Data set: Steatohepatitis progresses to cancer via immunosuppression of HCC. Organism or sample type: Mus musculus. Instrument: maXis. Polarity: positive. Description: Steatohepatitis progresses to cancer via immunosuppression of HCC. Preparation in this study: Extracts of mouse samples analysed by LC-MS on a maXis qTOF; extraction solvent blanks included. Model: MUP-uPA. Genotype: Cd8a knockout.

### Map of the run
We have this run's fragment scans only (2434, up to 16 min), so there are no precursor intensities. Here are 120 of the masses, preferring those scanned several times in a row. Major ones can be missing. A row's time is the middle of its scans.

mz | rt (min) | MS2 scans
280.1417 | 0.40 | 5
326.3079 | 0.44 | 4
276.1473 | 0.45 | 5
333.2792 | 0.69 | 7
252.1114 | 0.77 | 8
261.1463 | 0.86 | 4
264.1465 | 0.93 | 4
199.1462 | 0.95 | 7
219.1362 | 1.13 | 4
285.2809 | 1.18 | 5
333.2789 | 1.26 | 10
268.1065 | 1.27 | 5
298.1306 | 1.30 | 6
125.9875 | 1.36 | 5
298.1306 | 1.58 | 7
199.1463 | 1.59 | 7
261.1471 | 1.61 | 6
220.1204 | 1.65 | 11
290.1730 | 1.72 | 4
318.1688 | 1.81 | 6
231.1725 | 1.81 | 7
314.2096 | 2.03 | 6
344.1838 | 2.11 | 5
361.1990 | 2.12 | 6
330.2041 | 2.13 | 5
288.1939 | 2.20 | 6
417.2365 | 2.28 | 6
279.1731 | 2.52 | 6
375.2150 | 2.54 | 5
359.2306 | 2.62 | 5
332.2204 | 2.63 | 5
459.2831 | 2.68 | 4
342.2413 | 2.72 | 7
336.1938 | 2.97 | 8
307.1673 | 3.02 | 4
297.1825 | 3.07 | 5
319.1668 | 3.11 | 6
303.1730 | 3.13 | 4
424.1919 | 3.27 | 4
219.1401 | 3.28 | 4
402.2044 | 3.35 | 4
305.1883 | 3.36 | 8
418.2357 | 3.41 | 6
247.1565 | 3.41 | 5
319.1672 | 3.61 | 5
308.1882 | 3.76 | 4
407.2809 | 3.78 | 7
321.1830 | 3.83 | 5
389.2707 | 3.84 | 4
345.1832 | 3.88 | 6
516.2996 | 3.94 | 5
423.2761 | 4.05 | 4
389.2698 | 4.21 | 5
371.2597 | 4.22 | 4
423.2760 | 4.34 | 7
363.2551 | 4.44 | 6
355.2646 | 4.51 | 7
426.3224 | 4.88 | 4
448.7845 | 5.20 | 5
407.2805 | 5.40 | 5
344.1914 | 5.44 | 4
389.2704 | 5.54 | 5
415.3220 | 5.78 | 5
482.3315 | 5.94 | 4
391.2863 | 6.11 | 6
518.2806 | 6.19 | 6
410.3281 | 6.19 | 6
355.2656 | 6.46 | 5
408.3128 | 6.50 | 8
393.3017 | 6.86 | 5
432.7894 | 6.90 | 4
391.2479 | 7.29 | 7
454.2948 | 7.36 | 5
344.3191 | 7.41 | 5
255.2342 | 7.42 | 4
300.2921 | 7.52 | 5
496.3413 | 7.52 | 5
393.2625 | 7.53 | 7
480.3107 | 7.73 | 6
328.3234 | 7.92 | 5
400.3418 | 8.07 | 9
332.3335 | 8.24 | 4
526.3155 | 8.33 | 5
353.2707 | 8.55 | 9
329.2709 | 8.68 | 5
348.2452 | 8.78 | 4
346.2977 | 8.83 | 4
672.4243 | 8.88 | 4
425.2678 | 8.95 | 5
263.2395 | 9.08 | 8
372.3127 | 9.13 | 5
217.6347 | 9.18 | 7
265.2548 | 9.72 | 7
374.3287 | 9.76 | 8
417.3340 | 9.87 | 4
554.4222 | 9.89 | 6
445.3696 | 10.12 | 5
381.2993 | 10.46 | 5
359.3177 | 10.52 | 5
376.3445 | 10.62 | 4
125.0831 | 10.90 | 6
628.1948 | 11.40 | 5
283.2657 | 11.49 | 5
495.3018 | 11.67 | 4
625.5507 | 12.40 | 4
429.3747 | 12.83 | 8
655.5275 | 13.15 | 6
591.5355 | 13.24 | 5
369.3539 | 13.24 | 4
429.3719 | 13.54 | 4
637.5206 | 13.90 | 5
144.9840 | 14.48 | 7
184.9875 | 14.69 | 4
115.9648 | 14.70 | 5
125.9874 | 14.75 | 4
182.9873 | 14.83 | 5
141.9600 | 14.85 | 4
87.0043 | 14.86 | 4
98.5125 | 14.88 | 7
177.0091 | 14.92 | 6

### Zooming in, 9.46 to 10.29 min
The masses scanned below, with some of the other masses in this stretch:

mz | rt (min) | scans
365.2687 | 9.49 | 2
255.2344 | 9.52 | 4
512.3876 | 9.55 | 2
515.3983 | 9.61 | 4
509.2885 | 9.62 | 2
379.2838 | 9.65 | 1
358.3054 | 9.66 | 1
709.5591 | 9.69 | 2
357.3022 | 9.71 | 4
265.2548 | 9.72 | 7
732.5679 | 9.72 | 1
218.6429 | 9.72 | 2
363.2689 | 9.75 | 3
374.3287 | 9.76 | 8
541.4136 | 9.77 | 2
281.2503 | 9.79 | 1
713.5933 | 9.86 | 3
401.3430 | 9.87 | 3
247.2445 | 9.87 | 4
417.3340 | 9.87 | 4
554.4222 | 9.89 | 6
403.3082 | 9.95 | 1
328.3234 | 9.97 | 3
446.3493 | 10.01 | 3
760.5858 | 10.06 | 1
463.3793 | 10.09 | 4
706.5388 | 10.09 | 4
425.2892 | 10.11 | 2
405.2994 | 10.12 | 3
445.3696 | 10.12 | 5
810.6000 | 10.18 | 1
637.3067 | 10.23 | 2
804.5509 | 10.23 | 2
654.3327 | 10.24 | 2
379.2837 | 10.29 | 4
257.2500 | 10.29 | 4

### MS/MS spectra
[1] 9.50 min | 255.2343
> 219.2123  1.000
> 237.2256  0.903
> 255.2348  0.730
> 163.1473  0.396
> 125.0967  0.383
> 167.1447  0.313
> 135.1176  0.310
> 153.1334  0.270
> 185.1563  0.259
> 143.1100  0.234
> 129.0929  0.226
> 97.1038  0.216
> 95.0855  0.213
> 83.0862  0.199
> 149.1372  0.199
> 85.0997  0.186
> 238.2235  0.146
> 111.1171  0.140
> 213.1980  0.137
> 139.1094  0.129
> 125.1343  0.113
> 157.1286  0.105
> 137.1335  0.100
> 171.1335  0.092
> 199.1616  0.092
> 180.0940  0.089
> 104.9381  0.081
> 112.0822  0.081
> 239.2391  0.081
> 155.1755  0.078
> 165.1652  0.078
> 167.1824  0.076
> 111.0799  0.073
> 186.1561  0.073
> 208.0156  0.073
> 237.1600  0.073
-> Composition C16H31O2+; not identified further.
Peak assignments: 255.2348 = C16H31O2+ precursor | 237.2256 = C16H29O+ loss of H2O | 219.2123 = C16H27+ loss of 2 H2O | 185.1563 = C11H21O2+ loss of C5H10 | 167.1824 = C12H23+ loss of C4H8O2 | 167.1447 = C11H19O+ loss of C5H12O | 165.1652 = C12H21+ loss of C4H10O2 | 137.1335 = C10H17+ loss of C6H14O2 | 135.1176 = C10H15+ | 129.0929 = C7H13O2+ loss of C9H18 | 125.1343 = C9H17+ loss of C7H14O2 | 125.0967 = C8H13O+ loss of C8H18O | 111.1171 = C8H15+ loss of C8H16O2 | 111.0799 = C7H11O+ loss of C9H20O | 95.0855 = C7H11+ loss of C9H20O2 | 83.0862 = C6H11+ loss of C10H20O2

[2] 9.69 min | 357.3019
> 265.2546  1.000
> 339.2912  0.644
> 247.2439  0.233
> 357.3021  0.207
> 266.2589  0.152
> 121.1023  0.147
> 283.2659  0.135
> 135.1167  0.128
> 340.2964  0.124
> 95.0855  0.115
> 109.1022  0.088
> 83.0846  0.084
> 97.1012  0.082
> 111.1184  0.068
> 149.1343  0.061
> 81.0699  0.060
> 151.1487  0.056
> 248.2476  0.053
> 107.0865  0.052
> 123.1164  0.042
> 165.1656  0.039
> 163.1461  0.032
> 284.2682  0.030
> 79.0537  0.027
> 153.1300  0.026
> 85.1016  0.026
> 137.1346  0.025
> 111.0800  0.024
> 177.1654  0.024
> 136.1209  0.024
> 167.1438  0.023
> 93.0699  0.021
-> [M+H]+ of MG 18:1, C21H40O4; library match, given at the level the spectrum supports.
Peak assignments: 357.3021 = C21H41O4+ precursor | 339.2912 = C21H39O3+ loss of H2O | 283.2659 = C18H35O2+ loss of C3H6O2 | 265.2546 = C18H33O+ loss of C3H8O3 | 247.2439 = C18H31+ | 177.1654 = C13H21+ | 167.1438 = C11H19O+ loss of C10H22O3 | 165.1656 = C12H21+ loss of C9H20O4 | 153.1300 = C10H17O+ | 151.1487 = C11H19+ | 149.1343 = C11H17+ | 137.1346 = C10H17+ | 135.1167 = C10H15+ | 123.1164 = C9H15+ | 121.1023 = C9H13+ | 111.1184 = C8H15+ | 111.0800 = C7H11O+ | 109.1022 = C8H13+ | 107.0865 = C8H11+ | 97.1012 = C7H13+ | 95.0855 = C7H11+ | 93.0699 = C7H9+ | 85.1016 = C6H13+ | 83.0846 = C6H11+ | 81.0699 = C6H9+ | 79.0537 = C6H7+

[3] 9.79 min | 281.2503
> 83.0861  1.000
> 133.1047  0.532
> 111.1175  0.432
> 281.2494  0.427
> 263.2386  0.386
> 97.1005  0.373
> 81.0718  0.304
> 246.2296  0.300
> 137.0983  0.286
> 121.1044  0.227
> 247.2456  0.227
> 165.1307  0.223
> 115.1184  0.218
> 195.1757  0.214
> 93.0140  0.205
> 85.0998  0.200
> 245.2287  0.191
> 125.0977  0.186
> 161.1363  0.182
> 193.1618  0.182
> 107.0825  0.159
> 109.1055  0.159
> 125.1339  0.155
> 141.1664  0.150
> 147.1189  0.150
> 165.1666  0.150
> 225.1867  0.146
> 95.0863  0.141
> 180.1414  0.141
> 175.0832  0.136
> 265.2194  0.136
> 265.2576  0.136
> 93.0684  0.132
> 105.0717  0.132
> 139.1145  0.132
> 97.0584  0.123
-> Composition C18H33O2+; not identified further.
Peak assignments: 281.2494 = C18H33O2+ precursor | 265.2194 = C17H29O2+ loss of CH4 | 263.2386 = C18H31O+ loss of H2O | 245.2287 = C18H29+ loss of 2 H2O | 225.1867 = C14H25O2+ loss of C4H8 | 195.1757 = C13H23O+ loss of C5H10O | 193.1618 = C13H21O+ loss of C5H12O | 165.1666 = C12H21+ loss of C6H12O2 | 147.1189 = C11H15+ | 141.1664 = C10H21+ loss of C8H12O2 | 139.1145 = C9H15O+ loss of C9H18O | 137.0983 = C9H13O+ loss of C9H20O | 125.1339 = C9H17+ loss of C9H16O2 | 125.0977 = C8H13O+ loss of C10H20O | 111.1175 = C8H15+ loss of C10H18O2 | 105.0717 = C8H9+ | 97.1005 = C7H13+ loss of C11H20O2 | 95.0863 = C7H11+ loss of C11H22O2 | 83.0861 = C6H11+ loss of C12H22O2 | 81.0718 = C6H9+

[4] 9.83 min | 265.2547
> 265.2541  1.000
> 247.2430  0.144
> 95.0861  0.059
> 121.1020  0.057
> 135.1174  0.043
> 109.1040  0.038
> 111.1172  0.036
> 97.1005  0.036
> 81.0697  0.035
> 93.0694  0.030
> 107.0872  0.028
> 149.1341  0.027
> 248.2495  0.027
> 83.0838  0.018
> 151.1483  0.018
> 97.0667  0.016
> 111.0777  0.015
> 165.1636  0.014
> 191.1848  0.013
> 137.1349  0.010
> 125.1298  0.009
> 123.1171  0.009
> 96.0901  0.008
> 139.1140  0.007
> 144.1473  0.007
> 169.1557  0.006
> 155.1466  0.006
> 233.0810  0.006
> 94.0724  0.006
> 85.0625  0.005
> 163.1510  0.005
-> Composition C18H33O+; not identified further. May be an in-source fragment.
Peak assignments: 265.2541 = C18H33O+ precursor | 247.2430 = C18H31+ loss of H2O | 165.1636 = C12H21+ loss of C6H12O | 151.1483 = C11H19+ loss of C7H14O | 149.1341 = C11H17+ loss of C7H16O | 139.1140 = C9H15O+ loss of C9H18 | 137.1349 = C10H17+ loss of C8H16O | 135.1174 = C10H15+ loss of C8H18O | 123.1171 = C9H15+ loss of C9H18O | 121.1020 = C9H13+ loss of C9H20O | 111.1172 = C8H15+ loss of C10H18O | 107.0872 = C8H11+ loss of C10H22O | 97.1005 = C7H13+ loss of C11H20O | 97.0667 = C6H9O+ loss of C12H24 | 95.0861 = C7H11+ loss of C11H22O | 93.0694 = C7H9+ loss of C11H24O | 81.0697 = C6H9+ loss of C12H24O

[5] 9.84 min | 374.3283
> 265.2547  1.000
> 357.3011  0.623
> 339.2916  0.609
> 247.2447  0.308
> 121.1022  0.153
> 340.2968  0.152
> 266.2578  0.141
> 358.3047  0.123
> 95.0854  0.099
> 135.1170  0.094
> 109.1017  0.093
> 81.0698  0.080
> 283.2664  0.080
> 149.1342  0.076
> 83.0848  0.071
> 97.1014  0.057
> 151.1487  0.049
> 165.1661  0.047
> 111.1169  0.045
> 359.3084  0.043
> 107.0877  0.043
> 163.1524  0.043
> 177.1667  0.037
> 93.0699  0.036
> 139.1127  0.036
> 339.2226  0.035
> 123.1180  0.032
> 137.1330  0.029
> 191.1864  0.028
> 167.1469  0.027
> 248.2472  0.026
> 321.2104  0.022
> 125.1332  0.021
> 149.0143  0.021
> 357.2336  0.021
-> Comes out with scan 2, and together they fit one molecule, C21H40O4, as [M+H]+ there and [M+NH4]+ here. Lipid MG 18:1 (C21H40O4, [M+NH4]+); chains and positions are not fixed.
Peak assignments: 357.3011 = C21H41O4+ loss of NH3 | 339.2916 = C21H39O3+ loss of H2O + NH3 | 283.2664 = C18H35O2+ loss of C3H9NO2 | 265.2547 = C18H33O+ | 247.2447 = C18H31+ | 165.1661 = C12H21+ | 151.1487 = C11H19+ | 149.1342 = C11H17+ | 135.1170 = C10H15+ | 121.1022 = C9H13+ | 111.1169 = C8H15+ | 109.1017 = C8H13+ | 107.0877 = C8H11+ | 97.1014 = C7H13+ | 95.0854 = C7H11+ | 83.0848 = C6H11+ | 81.0698 = C6H9+

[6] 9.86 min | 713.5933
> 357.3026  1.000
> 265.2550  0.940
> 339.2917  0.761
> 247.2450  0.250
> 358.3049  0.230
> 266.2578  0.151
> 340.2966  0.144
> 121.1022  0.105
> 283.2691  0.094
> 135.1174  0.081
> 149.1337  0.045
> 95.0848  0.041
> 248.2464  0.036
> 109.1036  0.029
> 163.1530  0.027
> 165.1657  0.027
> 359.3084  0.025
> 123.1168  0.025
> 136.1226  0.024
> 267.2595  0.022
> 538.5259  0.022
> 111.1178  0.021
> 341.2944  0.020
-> Composition C42H81O8+; not identified further. Class: Glycerolipids.
Peak assignments: 357.3026 = C21H41O4+ | 339.2917 = C21H39O3+ | 265.2550 = C18H33O+ | 247.2450 = C18H31+ | 149.1337 = C11H17+ | 135.1174 = C10H15+ | 121.1022 = C9H13+ | 95.0848 = C7H11+

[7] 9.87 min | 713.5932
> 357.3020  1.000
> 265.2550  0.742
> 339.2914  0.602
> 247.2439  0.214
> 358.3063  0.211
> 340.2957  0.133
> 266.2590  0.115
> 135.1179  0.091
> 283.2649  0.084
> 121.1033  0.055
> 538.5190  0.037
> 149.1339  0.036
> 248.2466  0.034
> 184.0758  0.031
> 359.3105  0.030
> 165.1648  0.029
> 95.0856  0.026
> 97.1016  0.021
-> Composition C42H81O8+; not identified further.
Peak assignments: 357.3020 = C21H41O4+ | 339.2914 = C21H39O3+ | 283.2649 = C18H35O2+ | 265.2550 = C18H33O+ | 247.2439 = C18H31+ | 135.1179 = C10H15+ | 121.1033 = C9H13+

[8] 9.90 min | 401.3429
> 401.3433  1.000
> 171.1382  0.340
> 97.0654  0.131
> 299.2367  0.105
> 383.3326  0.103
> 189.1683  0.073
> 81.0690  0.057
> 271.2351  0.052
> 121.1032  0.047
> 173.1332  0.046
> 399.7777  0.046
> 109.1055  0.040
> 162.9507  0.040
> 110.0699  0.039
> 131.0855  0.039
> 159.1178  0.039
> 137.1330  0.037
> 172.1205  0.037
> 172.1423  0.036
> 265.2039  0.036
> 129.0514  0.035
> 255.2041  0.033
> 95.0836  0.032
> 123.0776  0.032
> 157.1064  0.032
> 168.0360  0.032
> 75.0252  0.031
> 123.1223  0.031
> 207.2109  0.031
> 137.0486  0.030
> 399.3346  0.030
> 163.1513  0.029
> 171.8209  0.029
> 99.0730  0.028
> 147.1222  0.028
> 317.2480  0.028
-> Composition C27H45O2+; not identified further.
Peak assignments: 401.3433 = C27H45O2+ precursor | 383.3326 = C27H43O+ loss of H2O | 317.2480 = C21H33O2+ loss of C6H12 | 299.2367 = C21H31O+ loss of C6H14O | 207.2109 = C15H27+ loss of C12H18O2 | 173.1332 = C13H17+ | 171.1382 = C10H19O2+ | 159.1178 = C12H15+ | 137.1330 = C10H17+ | 131.0855 = C10H11+ | 121.1032 = C9H13+ | 97.0654 = C6H9O+ | 81.0690 = C6H9+
Ranked candidates for C27H44O2 [M+H]+: alfacalcidol, C=C1C(=CC=C2CCCC3(C)C2CCC3C(C)CCCC(C)C)CC(O)CC1O (25%) | Gefarnate, CC(C)=CCCC(C)=CCCC(C)=CCCC(=O)OCC=C(C)CCC=C(C)C (6%) | CC(C)=CCCC(C)C1CC(O)C2C3CC=C4CC(O)CCC4(C)C3CCC12C (5%) | CC(C)CCCC(C)C1CCC2C3CC(O)C4=CC(O)=CCC4(C)C3CCC12C (4%) | not listed (60%)

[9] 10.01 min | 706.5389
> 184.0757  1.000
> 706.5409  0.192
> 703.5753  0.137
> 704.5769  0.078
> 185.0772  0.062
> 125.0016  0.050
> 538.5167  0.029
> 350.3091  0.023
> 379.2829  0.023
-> phosphatidylcholine; PC 30:0; C38H76NO8P; [M+H]+.
Peak assignments: 706.5409 = C38H77NO8P+ precursor | 125.0016 = C2H6O4P+

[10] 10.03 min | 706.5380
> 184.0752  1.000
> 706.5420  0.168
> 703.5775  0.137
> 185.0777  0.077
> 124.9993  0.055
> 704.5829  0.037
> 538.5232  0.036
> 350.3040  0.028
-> Lipid: PC 30:0 (C38H76NO8P, [M+H]+).
Peak assignments: 706.5420 = C38H77NO8P+ precursor | 124.9993 = C2H6O4P+

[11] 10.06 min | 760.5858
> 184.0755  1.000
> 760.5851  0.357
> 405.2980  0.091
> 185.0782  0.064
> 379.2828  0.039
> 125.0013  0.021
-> Lipid: PC 34:1 (C42H82NO8P, [M+H]+). Only the total of carbons and double bonds is known.

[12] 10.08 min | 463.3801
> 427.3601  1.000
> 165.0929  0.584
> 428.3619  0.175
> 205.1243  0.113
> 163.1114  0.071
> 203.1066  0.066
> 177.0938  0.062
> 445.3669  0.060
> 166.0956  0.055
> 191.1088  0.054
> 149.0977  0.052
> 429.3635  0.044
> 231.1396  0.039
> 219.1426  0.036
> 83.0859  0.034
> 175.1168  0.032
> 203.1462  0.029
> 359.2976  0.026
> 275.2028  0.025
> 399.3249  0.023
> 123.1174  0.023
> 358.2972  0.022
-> Composition C29H51O4+; not identified further.
Peak assignments: 445.3669 = C29H49O3+ loss of H2O | 427.3601 = C29H47O2+ loss of 2 H2O | 205.1243 = C13H17O2+ | 203.1066 = C13H15O2+ | 191.1088 = C12H15O2+ | 177.0938 = C11H13O2+ | 165.0929 = C10H13O2+ | 163.1114 = C11H15O+ | 149.0977 = C10H13O+

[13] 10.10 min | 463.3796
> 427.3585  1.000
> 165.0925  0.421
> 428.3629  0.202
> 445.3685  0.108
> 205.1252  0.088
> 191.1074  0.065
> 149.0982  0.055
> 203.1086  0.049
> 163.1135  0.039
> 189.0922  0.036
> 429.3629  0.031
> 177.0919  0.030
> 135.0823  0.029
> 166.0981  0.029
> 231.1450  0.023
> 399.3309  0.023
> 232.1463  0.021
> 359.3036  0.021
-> Composition C29H51O4+; not identified further. Class: Prenol lipids.
Peak assignments: 445.3685 = C29H49O3+ loss of H2O | 427.3585 = C29H47O2+ loss of 2 H2O | 205.1252 = C13H17O2+ | 203.1086 = C13H15O2+ | 191.1074 = C12H15O2+ | 165.0925 = C10H13O2+ | 149.0982 = C10H13O+

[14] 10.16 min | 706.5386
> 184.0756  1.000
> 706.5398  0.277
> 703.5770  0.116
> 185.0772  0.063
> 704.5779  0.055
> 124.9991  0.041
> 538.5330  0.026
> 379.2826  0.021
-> Fragments are those of a phosphatidylcholine. Mass fits PC 30:0, C38H76NO8P, as [M+H]+.
Peak assignments: 706.5398 = C38H77NO8P+ precursor | 124.9991 = C2H6O4P+

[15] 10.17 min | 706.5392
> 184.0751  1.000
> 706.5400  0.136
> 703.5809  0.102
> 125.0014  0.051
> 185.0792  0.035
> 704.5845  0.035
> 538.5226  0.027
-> phosphatidylcholine; PC 30:0; C38H76NO8P; [M+H]+.
Peak assignments: 706.5400 = C38H77NO8P+ precursor | 125.0014 = C2H6O4P+

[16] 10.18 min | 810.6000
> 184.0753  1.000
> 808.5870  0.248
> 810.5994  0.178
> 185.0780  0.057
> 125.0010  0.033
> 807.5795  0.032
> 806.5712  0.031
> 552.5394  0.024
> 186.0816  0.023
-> PC 38:4, C46H84NO8P, [M+H]+; phosphatidylcholine by its class-specific fragments.

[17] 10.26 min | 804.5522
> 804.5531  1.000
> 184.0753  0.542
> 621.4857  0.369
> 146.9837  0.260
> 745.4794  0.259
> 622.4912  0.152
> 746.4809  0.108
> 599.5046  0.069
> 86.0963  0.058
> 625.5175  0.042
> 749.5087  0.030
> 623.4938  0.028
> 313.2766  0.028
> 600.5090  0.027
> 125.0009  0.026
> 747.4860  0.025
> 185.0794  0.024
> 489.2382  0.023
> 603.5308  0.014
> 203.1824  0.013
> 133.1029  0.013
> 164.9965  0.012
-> Composition C44H80NNaO8P+; not identified further.
Peak assignments: 804.5531 = C44H80NNaO8P+ precursor | 745.4794 = C41H71NaO8P+ loss of C3H9N | 489.2382 = C25H39NaO6P+ | 313.2766 = C19H37O3+ | 86.0963 = C5H12N+

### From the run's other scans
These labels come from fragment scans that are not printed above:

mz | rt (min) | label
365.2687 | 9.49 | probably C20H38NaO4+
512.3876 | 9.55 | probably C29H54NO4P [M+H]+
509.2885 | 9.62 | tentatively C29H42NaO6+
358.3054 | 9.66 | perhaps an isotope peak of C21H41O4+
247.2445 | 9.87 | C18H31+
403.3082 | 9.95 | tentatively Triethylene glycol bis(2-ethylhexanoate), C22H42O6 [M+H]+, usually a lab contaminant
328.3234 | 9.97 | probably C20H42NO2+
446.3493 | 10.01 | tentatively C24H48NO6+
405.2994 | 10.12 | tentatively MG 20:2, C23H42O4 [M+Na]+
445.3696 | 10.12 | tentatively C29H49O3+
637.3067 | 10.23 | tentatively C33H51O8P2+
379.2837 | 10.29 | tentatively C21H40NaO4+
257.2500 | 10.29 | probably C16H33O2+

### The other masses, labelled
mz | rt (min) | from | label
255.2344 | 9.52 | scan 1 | C16H31O2+
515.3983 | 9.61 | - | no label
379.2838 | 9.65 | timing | probably [M+Na]+ of the molecule that gives 357.3022 (putatively MG 18:1)
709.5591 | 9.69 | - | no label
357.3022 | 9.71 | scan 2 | putatively MG 18:1, C21H40O4 [M+H]+
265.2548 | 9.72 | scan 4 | C18H33O+
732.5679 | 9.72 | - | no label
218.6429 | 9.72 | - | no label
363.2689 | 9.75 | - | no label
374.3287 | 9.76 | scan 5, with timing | probably [M+NH4]+ of the molecule that gives 357.3022 (putatively MG 18:1)
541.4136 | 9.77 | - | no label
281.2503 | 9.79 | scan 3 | C18H33O2+
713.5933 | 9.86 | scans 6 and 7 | C42H81O8+
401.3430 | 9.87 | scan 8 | C27H45O2+
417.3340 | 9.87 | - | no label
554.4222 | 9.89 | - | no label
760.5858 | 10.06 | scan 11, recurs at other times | PC 34:1, C42H82NO8P [M+H]+ (perhaps background, or a peak's tail)
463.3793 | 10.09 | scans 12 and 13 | C29H51O4+
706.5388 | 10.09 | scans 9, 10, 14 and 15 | PC 30:0, C38H76NO8P [M+H]+
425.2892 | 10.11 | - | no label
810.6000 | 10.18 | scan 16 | PC 38:4, C46H84NO8P [M+H]+
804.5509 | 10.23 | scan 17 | C44H80NNaO8P+
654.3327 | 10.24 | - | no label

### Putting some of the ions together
- At 9.71 min, 3 masses probably come from one molecule, putatively MG 18:1 (C21H40O4): 357.3022 [M+H]+, 379.2838 [M+Na]+ and 374.3287 [M+NH4]+.